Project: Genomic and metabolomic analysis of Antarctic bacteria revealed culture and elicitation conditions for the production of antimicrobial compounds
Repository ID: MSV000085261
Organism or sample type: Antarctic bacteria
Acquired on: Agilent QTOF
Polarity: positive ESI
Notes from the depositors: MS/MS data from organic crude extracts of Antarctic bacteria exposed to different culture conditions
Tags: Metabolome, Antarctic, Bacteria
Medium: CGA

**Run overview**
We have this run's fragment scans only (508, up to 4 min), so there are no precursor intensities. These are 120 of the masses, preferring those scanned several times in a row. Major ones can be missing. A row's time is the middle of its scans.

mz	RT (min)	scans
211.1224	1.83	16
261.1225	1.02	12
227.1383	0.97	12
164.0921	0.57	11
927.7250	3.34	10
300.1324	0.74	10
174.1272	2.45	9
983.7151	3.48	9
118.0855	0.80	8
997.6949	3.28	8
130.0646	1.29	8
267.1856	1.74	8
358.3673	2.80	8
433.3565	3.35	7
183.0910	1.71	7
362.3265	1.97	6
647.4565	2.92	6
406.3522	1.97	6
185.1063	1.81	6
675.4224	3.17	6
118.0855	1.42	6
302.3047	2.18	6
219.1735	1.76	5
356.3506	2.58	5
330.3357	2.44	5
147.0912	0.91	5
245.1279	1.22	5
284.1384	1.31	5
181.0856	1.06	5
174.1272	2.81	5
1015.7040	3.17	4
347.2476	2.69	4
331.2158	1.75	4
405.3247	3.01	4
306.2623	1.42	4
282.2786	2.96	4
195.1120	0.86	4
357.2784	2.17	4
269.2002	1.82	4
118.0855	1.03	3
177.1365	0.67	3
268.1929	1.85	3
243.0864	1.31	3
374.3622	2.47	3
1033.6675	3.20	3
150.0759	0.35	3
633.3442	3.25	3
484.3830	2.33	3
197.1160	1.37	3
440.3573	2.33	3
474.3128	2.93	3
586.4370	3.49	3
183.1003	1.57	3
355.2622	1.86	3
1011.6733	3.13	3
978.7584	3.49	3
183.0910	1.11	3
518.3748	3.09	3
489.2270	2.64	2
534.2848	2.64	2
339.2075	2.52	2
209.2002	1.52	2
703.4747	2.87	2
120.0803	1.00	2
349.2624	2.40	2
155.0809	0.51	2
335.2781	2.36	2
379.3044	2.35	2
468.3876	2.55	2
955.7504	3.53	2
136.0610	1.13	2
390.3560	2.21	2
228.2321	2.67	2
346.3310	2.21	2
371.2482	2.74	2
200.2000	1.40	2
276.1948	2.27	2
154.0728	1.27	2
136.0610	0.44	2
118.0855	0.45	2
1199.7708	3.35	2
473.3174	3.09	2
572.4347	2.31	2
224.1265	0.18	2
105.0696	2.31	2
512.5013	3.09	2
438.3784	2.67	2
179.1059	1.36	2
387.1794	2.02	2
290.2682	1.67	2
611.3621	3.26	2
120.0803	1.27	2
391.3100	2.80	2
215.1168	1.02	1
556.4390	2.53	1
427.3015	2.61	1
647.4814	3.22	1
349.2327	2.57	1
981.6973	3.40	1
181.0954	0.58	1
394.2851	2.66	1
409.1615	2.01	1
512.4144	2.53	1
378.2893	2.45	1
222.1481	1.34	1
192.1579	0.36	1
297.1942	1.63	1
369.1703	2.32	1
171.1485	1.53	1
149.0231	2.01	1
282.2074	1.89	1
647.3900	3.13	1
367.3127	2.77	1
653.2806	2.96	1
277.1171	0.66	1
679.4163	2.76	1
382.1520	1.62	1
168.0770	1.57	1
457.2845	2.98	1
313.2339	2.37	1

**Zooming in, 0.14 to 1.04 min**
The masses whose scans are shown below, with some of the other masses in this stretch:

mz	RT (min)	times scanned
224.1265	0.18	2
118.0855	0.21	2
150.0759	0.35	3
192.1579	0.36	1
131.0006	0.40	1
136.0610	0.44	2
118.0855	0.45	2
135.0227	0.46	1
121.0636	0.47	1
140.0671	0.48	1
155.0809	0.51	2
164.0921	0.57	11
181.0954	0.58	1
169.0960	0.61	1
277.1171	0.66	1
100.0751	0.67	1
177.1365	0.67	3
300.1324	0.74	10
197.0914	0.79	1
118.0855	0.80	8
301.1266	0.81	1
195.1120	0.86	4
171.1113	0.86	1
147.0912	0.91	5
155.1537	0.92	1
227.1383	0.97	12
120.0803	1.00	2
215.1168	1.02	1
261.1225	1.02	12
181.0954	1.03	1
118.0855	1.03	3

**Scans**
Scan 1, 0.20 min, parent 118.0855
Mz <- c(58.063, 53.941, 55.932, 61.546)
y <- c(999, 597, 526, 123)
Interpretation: Tentative composition C5H12NO2+. Much of the strong signal is not assigned to this ion.

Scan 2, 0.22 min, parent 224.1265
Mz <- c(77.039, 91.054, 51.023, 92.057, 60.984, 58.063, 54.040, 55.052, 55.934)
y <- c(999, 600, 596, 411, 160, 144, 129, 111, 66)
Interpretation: Composition C12H18NO3+; not identified further. This scan alone may not settle the call. Estimated probability 0.98.
Assigned peaks:
- 91.054 C7H7+
- 77.039 C6H5+
- 51.023 C4H3+

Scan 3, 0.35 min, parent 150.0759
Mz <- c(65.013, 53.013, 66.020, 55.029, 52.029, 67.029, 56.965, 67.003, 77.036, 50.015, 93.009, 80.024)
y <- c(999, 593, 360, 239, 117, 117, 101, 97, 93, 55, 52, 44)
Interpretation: Tentative composition C6H8N5+. This scan alone may not settle the call. Estimated probability 0.72.
Assigned peaks:
- 80.024 C3H2N3+ (loss of C3H6N2)
- 67.029 C3H3N2+ (loss of C3H5N3)
- 65.013 C3HN2+ (loss of C3H7N3)
- 55.029 C2H3N2+ (loss of C4H5N3)
- 53.013 C2HN2+ (loss of C4H7N3)

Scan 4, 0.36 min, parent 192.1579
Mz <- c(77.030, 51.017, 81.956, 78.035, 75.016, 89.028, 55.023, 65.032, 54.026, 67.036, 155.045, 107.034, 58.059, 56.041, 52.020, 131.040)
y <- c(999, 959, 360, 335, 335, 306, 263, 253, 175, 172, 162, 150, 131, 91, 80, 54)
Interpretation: Tentative composition C9H22NO3+. This scan alone may not settle the call. Much of the strong signal is not assigned to this ion.

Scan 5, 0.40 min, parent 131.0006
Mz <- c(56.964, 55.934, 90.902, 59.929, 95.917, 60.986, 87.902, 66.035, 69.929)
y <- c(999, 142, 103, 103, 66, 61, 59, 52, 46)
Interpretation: Likely inorganic or metal-containing ion. Estimated probability 0.80.

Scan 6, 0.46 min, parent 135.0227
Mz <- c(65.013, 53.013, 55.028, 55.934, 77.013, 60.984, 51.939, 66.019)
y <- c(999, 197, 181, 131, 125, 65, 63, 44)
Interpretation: Fragments with one fitting formula: 55.028 C2H3N2+. No formula scored well. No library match.

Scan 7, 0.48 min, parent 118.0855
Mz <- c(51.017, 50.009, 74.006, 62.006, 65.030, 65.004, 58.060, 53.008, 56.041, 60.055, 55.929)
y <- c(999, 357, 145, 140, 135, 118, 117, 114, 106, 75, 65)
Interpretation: Composition C5H12NO2+; not identified further. This scan alone may not settle the call. Much of the strong signal is not assigned to this ion.

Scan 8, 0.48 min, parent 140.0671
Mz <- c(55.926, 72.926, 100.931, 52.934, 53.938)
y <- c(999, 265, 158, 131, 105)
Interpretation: Tentative composition C5H11NNaO2+. Another ion of the same compound would help confirm this. Much of the strong signal is not assigned to this ion.

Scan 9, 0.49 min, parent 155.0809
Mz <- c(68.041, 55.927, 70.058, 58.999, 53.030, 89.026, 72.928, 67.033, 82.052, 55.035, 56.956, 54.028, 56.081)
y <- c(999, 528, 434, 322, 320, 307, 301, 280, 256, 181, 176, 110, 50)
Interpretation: Tentative composition C7H11N2O2+. This scan alone may not settle the call. Much of the strong signal is not assigned to this ion.

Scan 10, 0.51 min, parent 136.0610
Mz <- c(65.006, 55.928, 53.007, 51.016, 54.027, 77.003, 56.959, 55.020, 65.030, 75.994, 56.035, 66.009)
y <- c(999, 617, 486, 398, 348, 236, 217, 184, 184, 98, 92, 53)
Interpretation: Composition C5H6N5+; not identified further. Much of the strong signal is not assigned to this ion.

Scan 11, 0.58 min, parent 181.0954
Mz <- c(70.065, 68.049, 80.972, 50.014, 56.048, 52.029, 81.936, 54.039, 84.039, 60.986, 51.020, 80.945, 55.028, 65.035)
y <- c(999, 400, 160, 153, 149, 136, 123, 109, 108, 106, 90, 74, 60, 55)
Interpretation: Composition C9H13N2O2+; not identified further. This scan alone may not settle the call. Estimated probability 0.97.
Assigned peaks:
- 70.065 C4H8N+
- 68.049 C4H6N+
- 56.048 C3H6N+
- 55.028 C2H3N2+

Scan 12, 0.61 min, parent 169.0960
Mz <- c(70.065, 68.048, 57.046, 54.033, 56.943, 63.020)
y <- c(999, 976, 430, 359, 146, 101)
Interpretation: C8H13N2O2+; most likely C8H12N2O2 as [M+H]+. No structure assigned. Estimated probability 0.94.
Assigned peaks:
- 70.065 C4H8N+ (loss of C4H5NO2)
- 68.048 C4H6N+
- 54.033 C3H4N+

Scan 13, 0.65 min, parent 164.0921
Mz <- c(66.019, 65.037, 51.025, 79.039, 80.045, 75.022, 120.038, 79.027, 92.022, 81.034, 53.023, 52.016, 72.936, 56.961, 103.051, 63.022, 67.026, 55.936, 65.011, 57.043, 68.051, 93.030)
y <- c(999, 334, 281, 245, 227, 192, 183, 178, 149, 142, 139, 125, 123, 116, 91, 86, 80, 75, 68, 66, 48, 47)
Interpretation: Composition C7H10N5+; not identified further. This scan alone may not settle the call. Much of the strong signal is not assigned to this ion.

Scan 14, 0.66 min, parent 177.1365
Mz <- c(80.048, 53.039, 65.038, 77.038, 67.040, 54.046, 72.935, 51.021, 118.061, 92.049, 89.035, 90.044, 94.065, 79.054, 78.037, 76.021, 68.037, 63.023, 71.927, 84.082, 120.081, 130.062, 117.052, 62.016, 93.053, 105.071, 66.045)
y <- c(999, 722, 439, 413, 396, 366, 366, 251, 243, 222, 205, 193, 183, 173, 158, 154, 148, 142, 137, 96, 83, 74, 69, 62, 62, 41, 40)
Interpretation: C11H17N2+; most likely C11H16N2 as [M+H]+. No structure assigned. This scan alone may not settle the call. Estimated probability 0.84.
Assigned peaks:
- 120.081 C8H10N+ (loss of C3H7N)
- 105.071 C8H9+ (loss of C3H8N2)
- 94.065 C6H8N+ (loss of C5H9N)
- 92.049 C6H6N+ (loss of C5H11N)
- 84.082 C5H10N+ (loss of C6H7N)
- 80.048 C5H6N+ (loss of C6H11N)
- 79.054 C6H7+ (loss of C5H10N2)
- 77.038 C6H5+
- 65.038 C5H5+
- 63.023 C5H3+
- 53.039 C4H5+
- 51.021 C4H3+

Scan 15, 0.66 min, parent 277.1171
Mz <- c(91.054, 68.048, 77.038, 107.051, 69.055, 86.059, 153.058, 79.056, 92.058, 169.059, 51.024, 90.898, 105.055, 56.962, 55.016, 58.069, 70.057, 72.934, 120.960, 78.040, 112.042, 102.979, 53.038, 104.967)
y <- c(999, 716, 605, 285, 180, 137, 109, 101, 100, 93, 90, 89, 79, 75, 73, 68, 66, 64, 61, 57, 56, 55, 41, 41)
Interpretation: [M+H]+ of C14H16N2O4; a weak lead is cyclo(3-Hydroxy-Pro-Tyr), O=C1NC(Cc2ccc(O)cc2)C(=O)N2CC(O)CC12 or something close to it. Estimated probability 0.59.
Assigned peaks:
- 169.059 C7H9N2O3+
- 105.055 C4H9O3+
- 91.054 C7H7+
- 86.059 C4H8NO+
- 77.038 C6H5+
- 68.048 C4H6N+
- 53.038 C4H5+
- 51.024 C4H3+

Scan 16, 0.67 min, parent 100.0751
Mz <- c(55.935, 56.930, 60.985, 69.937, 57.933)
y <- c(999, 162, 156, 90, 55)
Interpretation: Tentative composition C5H10NO+. Much of the strong signal is not assigned to this ion.

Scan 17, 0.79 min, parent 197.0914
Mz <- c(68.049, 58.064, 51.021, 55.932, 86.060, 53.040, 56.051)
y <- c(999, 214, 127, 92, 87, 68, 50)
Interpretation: Composition C9H13N2O3+; not identified further. Estimated probability 0.98.
Assigned peaks:
- 86.060 C4H8NO+
- 68.049 C4H6N+
- 58.064 C3H8N+
- 56.051 C3H6N+
Possible structures for C9H12N2O3 [M+H]+ (probability):
- C=CCN1C(=O)N2CCCC2(O)C1=O 6%
- C=CCN1C(=O)C2CC(O)CN2C1=O (in silico) 4%
- CC=C1NC(=O)C2CC(O)CN2C1=O (in silico) 3%
- something else 87%

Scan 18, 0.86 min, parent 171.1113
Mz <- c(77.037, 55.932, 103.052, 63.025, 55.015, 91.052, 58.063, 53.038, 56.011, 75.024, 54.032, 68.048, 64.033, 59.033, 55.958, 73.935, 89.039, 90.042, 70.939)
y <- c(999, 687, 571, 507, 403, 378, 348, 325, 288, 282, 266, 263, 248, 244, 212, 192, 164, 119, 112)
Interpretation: Tentative composition C8H15N2O2+. This scan alone may not settle the call. Much of the strong signal is not assigned to this ion.

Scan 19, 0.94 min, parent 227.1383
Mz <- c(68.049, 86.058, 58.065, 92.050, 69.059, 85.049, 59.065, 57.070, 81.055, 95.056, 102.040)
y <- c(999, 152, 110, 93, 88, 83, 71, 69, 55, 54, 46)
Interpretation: C11H19N2O3+; most likely C11H18N2O3 as [M+H]+. No structure assigned. Estimated probability 0.93.
Assigned peaks:
- 92.050 C6H6N+
- 68.049 C4H6N+
- 58.065 C3H8N+
- 57.070 C4H9+
Possible structures for C11H18N2O3 [M+H]+ (probability):
- cyclo(L-Leu-L-4-Hyp), CC(C)CC1NC(=O)C2CC(O)CN2C1=O 8%
- CC(C)CC1NC(=O)C2C(O)CCN2C1=O 3%
- something else 89%

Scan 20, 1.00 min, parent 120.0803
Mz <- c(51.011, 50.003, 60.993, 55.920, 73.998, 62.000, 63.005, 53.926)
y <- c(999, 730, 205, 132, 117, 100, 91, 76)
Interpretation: Composition C8H10N+; not identified further. May be an in-source fragment. Estimated probability 0.99.
Assigned peaks:
- 50.003 C3N+ (loss of C5H10)

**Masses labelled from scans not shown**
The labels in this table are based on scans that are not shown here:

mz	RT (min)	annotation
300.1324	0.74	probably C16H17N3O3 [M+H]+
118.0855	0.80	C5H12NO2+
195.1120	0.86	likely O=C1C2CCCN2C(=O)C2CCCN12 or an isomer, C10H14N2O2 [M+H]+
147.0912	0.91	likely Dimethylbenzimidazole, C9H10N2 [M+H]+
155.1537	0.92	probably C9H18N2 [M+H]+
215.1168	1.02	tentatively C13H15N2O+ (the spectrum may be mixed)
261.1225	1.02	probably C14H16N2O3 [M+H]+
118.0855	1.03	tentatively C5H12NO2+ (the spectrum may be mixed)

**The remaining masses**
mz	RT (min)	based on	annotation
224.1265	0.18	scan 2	probably C12H18NO3+
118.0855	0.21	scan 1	tentatively C5H12NO2+ (the spectrum may be mixed)
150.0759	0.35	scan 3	tentatively C6H8N5+
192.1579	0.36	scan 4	tentatively C9H22NO3+ (the spectrum may be mixed)
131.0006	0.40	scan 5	probably an inorganic or metal-containing ion
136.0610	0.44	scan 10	probably C5H6N5+ (the spectrum may be mixed)
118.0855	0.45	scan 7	probably C5H12NO2+ (the spectrum may be mixed)
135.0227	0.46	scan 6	unknown
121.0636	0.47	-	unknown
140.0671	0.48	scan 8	tentatively C5H11NNaO2+ (the spectrum may be mixed)
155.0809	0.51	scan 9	tentatively C7H11N2O2+ (the spectrum may be mixed)
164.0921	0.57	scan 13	probably C7H10N5+ (the spectrum may be mixed)
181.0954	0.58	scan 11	probably C9H13N2O2+
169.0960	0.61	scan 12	probably C8H12N2O2 [M+H]+
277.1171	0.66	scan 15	tentatively cyclo(3-Hydroxy-Pro-Tyr) or an isomer, C14H16N2O4 [M+H]+
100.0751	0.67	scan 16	tentatively C5H10NO+ (the spectrum may be mixed)
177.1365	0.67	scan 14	probably C11H16N2 [M+H]+
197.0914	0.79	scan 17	C9H13N2O3+
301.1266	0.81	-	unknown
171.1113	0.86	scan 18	tentatively C8H15N2O2+ (the spectrum may be mixed)
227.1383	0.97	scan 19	probably C11H18N2O3 [M+H]+
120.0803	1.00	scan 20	C8H10N+
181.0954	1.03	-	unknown